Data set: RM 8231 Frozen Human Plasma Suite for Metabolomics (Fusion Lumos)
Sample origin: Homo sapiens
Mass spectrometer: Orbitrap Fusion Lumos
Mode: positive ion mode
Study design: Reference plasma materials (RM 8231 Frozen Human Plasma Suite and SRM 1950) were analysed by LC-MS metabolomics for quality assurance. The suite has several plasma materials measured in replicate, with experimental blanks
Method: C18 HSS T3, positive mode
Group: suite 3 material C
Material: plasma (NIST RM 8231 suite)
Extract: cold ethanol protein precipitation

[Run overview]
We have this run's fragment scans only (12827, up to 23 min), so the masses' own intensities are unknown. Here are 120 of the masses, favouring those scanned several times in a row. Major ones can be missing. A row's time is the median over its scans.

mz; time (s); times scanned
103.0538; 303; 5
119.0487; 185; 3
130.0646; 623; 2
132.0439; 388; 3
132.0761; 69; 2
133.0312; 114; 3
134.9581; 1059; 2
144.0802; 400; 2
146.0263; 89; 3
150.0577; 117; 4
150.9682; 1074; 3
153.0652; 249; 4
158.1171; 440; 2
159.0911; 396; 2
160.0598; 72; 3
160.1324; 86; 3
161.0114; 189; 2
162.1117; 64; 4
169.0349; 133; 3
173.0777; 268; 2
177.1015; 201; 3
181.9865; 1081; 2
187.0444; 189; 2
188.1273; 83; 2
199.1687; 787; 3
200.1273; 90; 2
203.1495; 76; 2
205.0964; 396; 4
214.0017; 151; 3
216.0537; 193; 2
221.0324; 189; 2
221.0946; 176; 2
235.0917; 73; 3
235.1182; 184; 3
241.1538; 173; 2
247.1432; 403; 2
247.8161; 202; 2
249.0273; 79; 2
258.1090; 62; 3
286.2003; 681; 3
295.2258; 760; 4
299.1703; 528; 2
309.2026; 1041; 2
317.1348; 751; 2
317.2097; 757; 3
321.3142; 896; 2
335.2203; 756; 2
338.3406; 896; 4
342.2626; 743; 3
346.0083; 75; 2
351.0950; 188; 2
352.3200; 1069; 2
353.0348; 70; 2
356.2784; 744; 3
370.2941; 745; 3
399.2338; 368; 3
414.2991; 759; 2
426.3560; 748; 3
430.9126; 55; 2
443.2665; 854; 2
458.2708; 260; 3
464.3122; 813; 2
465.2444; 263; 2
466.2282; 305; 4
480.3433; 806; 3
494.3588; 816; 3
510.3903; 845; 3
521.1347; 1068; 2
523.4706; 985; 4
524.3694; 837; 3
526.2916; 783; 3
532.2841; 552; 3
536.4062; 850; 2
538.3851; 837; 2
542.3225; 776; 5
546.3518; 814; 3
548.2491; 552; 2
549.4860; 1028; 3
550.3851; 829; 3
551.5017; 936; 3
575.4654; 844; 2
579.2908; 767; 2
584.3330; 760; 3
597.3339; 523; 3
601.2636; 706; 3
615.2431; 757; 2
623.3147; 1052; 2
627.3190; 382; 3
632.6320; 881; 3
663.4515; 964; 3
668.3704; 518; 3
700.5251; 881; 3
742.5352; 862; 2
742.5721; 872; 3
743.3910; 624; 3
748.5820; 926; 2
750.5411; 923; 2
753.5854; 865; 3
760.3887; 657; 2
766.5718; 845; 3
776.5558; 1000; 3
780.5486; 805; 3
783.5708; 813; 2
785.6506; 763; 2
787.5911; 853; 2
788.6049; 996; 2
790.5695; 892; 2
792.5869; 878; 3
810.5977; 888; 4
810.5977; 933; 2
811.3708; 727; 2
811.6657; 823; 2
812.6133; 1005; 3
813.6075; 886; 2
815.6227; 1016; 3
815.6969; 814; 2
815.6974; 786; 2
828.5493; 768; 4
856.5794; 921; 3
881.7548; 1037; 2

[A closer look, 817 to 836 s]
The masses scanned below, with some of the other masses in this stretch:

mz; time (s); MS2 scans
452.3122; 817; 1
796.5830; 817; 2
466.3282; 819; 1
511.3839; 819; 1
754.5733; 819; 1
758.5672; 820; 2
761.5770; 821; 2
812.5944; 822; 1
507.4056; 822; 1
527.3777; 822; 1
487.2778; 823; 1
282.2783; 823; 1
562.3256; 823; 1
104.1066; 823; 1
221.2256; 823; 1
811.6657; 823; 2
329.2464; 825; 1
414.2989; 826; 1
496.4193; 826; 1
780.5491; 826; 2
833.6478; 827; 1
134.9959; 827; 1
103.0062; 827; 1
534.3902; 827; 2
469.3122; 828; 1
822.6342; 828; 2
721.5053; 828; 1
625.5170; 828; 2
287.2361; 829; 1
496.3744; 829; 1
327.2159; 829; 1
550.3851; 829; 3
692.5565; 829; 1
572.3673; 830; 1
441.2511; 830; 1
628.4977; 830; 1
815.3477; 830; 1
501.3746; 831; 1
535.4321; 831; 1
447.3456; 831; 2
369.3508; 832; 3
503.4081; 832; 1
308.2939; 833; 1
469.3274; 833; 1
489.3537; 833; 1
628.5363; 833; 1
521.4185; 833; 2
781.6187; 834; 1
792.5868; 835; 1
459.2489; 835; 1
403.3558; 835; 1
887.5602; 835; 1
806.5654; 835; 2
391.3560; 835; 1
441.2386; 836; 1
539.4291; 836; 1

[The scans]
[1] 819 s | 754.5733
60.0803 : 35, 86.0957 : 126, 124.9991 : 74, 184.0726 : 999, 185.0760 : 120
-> Best ion formula, uncertain: C43H81NO7P+. Estimated probability 0.66.
Assigned peaks:
184.0726 C5H15NO4P+
124.9991 C2H6O4P+
86.0957 C5H12N+

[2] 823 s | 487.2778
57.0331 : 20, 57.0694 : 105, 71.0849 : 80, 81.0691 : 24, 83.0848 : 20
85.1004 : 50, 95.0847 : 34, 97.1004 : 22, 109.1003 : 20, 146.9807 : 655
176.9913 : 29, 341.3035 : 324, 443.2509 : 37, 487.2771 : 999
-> Composition C23H45NaO7P+; not identified further. Estimated probability 0.90. Class: Glycerophospholipids. May be an in-source fragment.
Assigned peaks:
487.2771 C23H45NaO7P+ precursor
443.2509 C21H41NaO6P+
341.3035 C21H41O3+
176.9913 C3H7NaO5P+
146.9807 C2H5NaO4P+
95.0847 C7H11+
85.1004 C6H13+
71.0849 C5H11+
57.0694 C4H9+

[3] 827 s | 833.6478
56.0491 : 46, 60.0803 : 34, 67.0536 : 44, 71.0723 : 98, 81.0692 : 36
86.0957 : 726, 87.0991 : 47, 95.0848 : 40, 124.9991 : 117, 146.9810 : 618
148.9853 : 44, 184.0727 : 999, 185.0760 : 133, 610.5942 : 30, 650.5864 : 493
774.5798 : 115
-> Composition C47H91N2NaO6P+; not identified further. Estimated probability 0.95.
Assigned peaks:
146.9810 C2H5NaO4P+
86.0957 C5H12N+
67.0536 C5H7+
56.0491 C3H6N+

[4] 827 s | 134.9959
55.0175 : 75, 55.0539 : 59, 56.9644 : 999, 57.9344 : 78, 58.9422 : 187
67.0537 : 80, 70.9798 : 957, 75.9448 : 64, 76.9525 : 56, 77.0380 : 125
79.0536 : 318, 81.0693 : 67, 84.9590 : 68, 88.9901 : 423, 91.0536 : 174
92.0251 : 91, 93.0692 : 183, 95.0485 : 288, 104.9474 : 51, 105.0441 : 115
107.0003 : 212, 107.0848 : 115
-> Likely calcium adduct ion: CaC2H7O4+. Estimated probability 0.93.

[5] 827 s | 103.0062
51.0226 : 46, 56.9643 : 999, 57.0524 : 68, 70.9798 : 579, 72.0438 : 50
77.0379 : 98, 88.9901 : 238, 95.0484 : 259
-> Likely calcium adduct ion: CaC2H7O2+. Estimated probability 0.65.

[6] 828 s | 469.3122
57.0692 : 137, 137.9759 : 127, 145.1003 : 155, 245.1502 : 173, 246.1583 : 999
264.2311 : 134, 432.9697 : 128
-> Low-mass fragments fit 145.1003 C11H13+, 57.0692 C4H9+.

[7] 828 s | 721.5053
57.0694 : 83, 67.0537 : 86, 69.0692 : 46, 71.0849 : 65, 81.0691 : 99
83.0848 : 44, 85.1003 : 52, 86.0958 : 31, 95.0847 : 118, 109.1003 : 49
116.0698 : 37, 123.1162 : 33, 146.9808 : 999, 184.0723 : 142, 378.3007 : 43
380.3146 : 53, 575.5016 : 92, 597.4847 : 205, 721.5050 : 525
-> Best ion formula, uncertain: C36H74NaO12+. This ion alone may not settle the call. Some main peaks are unassigned, so the spectrum may be mixed.

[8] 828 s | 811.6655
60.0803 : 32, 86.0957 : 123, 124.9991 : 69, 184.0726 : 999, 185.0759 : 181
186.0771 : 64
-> [M+H]+ of SM 42:3;O2, C47H91N2O6P (rule-based lipid annotation).
Assigned peaks:
184.0726 C5H15NO4P+
124.9991 C2H6O4P+
86.0957 C5H12N+

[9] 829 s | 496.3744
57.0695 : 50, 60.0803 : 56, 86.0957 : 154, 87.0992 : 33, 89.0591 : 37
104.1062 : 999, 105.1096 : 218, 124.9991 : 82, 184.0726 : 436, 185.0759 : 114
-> Probably LPC O-17:0, C25H54NO6P, as [M+H]+. Estimated probability 0.77.
Assigned peaks:
184.0726 C5H15NO4P+
124.9991 C2H6O4P+
104.1062 C5H14NO+
86.0957 C5H12N+
60.0803 C3H10N+
57.0695 C4H9+

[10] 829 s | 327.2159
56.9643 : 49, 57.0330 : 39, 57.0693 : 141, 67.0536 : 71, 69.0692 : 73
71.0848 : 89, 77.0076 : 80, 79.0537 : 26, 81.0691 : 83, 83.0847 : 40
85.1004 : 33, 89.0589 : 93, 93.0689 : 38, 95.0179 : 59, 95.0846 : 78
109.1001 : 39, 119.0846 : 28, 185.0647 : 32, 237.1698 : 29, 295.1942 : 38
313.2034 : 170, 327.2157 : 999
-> Best ion formula, uncertain: C18H31O5+. This spectrum alone may not be enough to confirm it. Estimated probability 0.54.
Assigned peaks:
327.2157 C18H31O5+ precursor
119.0846 C9H11+
109.1001 C8H13+
95.0846 C7H11+
93.0689 C7H9+
85.1004 C6H13+
83.0847 C6H11+
81.0691 C6H9+
79.0537 C6H7+
71.0848 C5H11+
69.0692 C5H9+
67.0536 C5H7+
57.0693 C4H9+
57.0330 C3H5O+

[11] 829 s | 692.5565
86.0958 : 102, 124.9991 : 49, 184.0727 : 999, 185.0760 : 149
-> [M+H]+ of PC O-30:0, C38H78NO7P (rule-based lipid annotation).
Assigned peaks:
184.0727 C5H15NO4P+
124.9991 C2H6O4P+
86.0958 C5H12N+

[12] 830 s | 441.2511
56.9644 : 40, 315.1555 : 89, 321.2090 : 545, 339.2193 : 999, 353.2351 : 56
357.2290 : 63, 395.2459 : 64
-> Formula candidates: C20H43O6P2+ 0.54; C21H37N4O4S+ 0.46. The first would be C20H42O6P2 as [M+H]+. Assuming C20H43O6P2+: assigned product ions: 395.2459 C19H41O4P2+, 357.2290 C16H39O4P2+, 353.2351 C17H39O3P2+, 339.2193 C16H37O3P2+.

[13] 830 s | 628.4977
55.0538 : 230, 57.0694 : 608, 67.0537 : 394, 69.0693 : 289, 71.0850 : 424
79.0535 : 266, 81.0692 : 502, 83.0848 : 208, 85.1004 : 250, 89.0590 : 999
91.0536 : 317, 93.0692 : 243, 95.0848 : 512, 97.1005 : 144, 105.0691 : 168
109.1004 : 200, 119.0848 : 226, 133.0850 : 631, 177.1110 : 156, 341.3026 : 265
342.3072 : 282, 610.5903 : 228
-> Best ion formula, uncertain: C32H70NO10+. Estimated probability 0.58.
Candidates for C32H66O10 [M+NH4]+, with the chance of each:
CCCCCCCCCCCCCCOCCOCCOCCOCCOCCOCCOCCOCCOCCO: 0.39
none of these: 0.61
Assigned peaks:
341.3026 C21H41O3+
177.1110 C8H17O4+
133.0850 C6H13O3+
119.0848 C9H11+
109.1004 C8H13+
105.0691 C8H9+
97.1005 C7H13+
95.0848 C7H11+
93.0692 C7H9+
91.0536 C7H7+
89.0590 C4H9O2+
85.1004 C6H13+
83.0848 C6H11+
81.0692 C6H9+
79.0535 C6H7+
71.0850 C5H11+
69.0693 C5H9+
67.0537 C5H7+
57.0694 C4H9+
55.0538 C4H7+

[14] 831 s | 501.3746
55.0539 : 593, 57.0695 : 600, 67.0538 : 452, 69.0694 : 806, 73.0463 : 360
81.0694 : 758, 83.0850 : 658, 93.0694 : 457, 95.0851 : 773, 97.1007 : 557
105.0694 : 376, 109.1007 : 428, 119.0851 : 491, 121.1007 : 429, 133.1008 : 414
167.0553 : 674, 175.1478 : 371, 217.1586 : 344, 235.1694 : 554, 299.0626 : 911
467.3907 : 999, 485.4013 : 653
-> Likely siloxane background ion. A better scan would help confirm this. Estimated probability 0.93.

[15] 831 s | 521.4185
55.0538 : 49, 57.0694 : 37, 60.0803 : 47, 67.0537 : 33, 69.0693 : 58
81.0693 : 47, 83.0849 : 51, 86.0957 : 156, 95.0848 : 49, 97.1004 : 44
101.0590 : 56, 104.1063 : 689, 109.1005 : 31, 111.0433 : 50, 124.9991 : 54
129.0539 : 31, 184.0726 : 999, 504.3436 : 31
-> Low-mass fragments fit 104.1063 C5H14NO+, 101.0590 C5H9O2+, 86.0957 C5H12N+, 83.0849 C6H11+, 69.0693 C5H9+.

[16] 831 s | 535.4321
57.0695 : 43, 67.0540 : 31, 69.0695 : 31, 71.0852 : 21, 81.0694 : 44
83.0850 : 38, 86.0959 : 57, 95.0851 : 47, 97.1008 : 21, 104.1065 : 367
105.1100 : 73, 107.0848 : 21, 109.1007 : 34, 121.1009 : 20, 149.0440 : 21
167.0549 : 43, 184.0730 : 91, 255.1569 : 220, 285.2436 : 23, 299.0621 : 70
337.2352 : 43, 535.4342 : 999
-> Low-mass fragments fit 167.0549 C6H7N4O2+, 121.1009 C9H13+, 109.1007 C8H13+, 107.0848 C8H11+, 104.1065 C5H14NO+, 97.1008 C7H13+, 95.0851 C7H11+, 86.0959 C5H12N+, 83.0850 C6H11+, 81.0694 C6H9+, 71.0852 C5H11+, 69.0695 C5H9+, 67.0540 C5H7+, 57.0695 C4H9+.

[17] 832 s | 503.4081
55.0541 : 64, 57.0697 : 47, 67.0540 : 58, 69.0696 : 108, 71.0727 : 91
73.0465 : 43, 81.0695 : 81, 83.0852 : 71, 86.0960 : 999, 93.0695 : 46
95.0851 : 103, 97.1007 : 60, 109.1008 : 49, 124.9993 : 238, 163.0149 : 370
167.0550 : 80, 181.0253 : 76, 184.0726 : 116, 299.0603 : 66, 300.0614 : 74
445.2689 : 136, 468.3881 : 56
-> Low-mass fragments fit 167.0550 C6H7N4O2+, 97.1007 C7H13+, 95.0851 C7H11+, 86.0960 C5H12N+, 83.0852 C6H11+, 81.0695 C6H9+, 69.0696 C5H9+, 67.0540 C5H7+, 55.0541 C4H7+.

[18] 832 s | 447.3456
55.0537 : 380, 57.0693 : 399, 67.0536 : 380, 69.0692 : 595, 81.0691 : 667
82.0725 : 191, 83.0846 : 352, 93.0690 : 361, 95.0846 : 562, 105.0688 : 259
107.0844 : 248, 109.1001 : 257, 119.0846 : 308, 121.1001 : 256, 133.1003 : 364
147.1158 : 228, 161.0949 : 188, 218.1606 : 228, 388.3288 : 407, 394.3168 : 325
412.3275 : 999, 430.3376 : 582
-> Best ion formula, uncertain: C28H47O4+. Estimated probability 0.57.
Assigned peaks:
161.0949 C11H13O+
147.1158 C11H15+
133.1003 C10H13+
121.1001 C9H13+
119.0846 C9H11+
109.1001 C8H13+
107.0844 C8H11+
105.0688 C8H9+
95.0846 C7H11+
93.0690 C7H9+
83.0846 C6H11+
81.0691 C6H9+
69.0692 C5H9+
67.0536 C5H7+
57.0693 C4H9+
55.0537 C4H7+

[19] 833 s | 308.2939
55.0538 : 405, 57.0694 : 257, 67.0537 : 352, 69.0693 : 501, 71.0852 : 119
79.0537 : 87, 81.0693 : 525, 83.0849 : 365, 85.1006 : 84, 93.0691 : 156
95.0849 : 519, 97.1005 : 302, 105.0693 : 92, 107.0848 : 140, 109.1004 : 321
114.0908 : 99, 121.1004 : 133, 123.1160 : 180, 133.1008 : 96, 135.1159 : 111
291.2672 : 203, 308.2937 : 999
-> Tentatively the lipid FA 20:2 amide (C20H37NO, [M+H]+). Estimated probability 0.58.
Assigned peaks:
308.2937 C20H38NO+ precursor
291.2672 C20H35O+
135.1159 C10H15+
133.1008 C10H13+
123.1160 C9H15+
121.1004 C9H13+
114.0908 C6H12NO+
109.1004 C8H13+
107.0848 C8H11+
105.0693 C8H9+
97.1005 C7H13+
95.0849 C7H11+
93.0691 C7H9+
85.1006 C6H13+
83.0849 C6H11+
81.0693 C6H9+
79.0537 C6H7+
71.0852 C5H11+
69.0693 C5H9+
67.0537 C5H7+
57.0694 C4H9+
55.0538 C4H7+

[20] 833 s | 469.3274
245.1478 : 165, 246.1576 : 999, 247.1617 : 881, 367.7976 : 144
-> Composition C28H46NaO4+; not identified further. This ion alone may not settle the call. Some main peaks are unassigned, so the spectrum may be mixed.

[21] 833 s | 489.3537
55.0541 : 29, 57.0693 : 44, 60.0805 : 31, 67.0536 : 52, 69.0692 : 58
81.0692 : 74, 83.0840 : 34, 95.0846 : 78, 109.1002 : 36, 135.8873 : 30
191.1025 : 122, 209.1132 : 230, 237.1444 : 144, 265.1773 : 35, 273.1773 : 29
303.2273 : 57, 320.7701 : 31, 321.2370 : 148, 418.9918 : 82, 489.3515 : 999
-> Best ion formula, uncertain: C28H50NaO5+. This ion alone may not settle the call. Estimated probability 0.57.
Assigned peaks:
489.3515 C28H50NaO5+ precursor
321.2370 C18H34NaO3+
303.2273 C18H32NaO2+
265.1773 C16H25O3+
237.1444 C12H22NaO3+
209.1132 C10H18NaO3+
191.1025 C10H16NaO2+
109.1002 C8H13+
95.0846 C7H11+
83.0840 C6H11+
81.0692 C6H9+
69.0692 C5H9+
67.0536 C5H7+
57.0693 C4H9+
55.0541 C4H7+

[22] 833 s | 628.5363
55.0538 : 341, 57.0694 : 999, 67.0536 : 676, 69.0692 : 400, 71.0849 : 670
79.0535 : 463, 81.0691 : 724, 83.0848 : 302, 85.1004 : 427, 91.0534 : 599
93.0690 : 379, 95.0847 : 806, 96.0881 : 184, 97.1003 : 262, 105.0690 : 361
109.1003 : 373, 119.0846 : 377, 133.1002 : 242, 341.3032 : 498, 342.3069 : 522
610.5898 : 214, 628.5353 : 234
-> Low-mass fragments fit 133.1002 C10H13+, 119.0846 C9H11+, 109.1003 C8H13+, 105.0690 C8H9+, 97.1003 C7H13+, 95.0847 C7H11+, 93.0690 C7H9+, 91.0534 C7H7+, 85.1004 C6H13+, 83.0848 C6H11+, 81.0691 C6H9+, 79.0535 C6H7+, 71.0849 C5H11+, 69.0692 C5H9+, 67.0536 C5H7+, 57.0694 C4H9+, 55.0538 C4H7+.

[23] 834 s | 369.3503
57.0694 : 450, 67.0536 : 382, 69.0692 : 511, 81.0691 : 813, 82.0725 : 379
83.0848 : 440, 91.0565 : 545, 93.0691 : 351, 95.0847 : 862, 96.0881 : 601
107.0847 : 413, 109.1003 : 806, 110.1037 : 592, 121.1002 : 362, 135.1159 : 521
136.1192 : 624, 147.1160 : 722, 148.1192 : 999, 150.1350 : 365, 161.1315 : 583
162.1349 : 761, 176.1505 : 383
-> Best ion formula, uncertain: C27H45+. Estimated probability 0.78. Class: Steroids and steroid derivatives.
Assigned peaks:
161.1315 C12H17+
147.1160 C11H15+
135.1159 C10H15+
121.1002 C9H13+
109.1003 C8H13+
107.0847 C8H11+
95.0847 C7H11+
93.0691 C7H9+
83.0848 C6H11+
81.0691 C6H9+
69.0692 C5H9+
67.0536 C5H7+
57.0694 C4H9+

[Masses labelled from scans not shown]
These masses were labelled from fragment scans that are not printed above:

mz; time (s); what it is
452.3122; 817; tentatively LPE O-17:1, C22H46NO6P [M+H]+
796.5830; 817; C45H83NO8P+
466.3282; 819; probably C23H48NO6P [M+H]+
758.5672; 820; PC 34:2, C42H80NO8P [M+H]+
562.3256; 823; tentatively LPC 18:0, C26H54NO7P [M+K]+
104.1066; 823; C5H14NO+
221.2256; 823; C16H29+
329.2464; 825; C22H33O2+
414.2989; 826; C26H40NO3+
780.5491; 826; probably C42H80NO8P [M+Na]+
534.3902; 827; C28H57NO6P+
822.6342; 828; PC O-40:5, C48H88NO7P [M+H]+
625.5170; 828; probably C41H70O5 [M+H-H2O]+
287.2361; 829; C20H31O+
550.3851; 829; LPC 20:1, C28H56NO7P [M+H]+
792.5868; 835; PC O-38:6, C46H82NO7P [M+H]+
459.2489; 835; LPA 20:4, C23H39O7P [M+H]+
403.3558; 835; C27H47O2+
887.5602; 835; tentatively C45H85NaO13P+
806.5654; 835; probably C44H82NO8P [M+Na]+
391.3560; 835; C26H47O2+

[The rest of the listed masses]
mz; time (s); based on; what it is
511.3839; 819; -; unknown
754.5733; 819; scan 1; tentatively C43H81NO7P+
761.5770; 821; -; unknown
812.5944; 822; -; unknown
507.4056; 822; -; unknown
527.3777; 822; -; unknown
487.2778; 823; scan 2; C23H45NaO7P+
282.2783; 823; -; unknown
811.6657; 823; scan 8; SM 42:3;O2, C47H91N2O6P [M+H]+
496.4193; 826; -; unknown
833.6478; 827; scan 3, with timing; probably [M+Na]+ of the molecule that gives 811.6657 (SM 42:3;O2)
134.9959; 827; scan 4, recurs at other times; probably a calcium adduct ion (perhaps background, or a peak's tail)
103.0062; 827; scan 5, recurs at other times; probably a calcium adduct ion (perhaps background, or a peak's tail)
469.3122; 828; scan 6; unknown
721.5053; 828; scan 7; tentatively C36H74NaO12+ (the spectrum may be mixed)
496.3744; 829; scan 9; likely LPC O-17:0, C25H54NO6P [M+H]+
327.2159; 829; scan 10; tentatively C18H31O5+
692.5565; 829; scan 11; PC O-30:0, C38H78NO7P [M+H]+
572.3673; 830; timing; probably [M+Na]+ of the molecule that gives 550.3851 (LPC 20:1)
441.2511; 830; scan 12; unknown
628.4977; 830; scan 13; tentatively C32H70NO10+
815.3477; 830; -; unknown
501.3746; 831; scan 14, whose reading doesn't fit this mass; unknown
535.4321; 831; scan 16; unknown
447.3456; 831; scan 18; tentatively C28H47O4+
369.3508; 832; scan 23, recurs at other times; tentatively C27H45+ (perhaps background, or a peak's tail)
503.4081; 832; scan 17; unknown
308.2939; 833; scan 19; tentatively FA 20:2 amide, C20H37NO [M+H]+
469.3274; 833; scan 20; probably C28H46NaO4+ (the spectrum may be mixed)
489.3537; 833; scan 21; tentatively C28H50NaO5+
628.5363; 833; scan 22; unknown
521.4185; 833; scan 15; unknown
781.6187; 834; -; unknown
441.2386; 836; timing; probably [M+H-H2O]+ of the molecule that gives 459.2489 (LPA 20:4)
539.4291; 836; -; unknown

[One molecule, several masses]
- At 823 s, 2 masses probably come from one molecule, SM 42:3;O2 (C47H91N2O6P): 811.6657 [M+H]+ and 833.6478 [M+Na]+.
- At 829 s, 2 masses probably come from one molecule, LPC 20:1 (C28H56NO7P): 550.3851 [M+H]+ and 572.3673 [M+Na]+.
- At 835 s, 2 masses probably come from one molecule, LPA 20:4 (C23H39O7P): 459.2489 [M+H]+ and 441.2386 [M+H-H2O]+.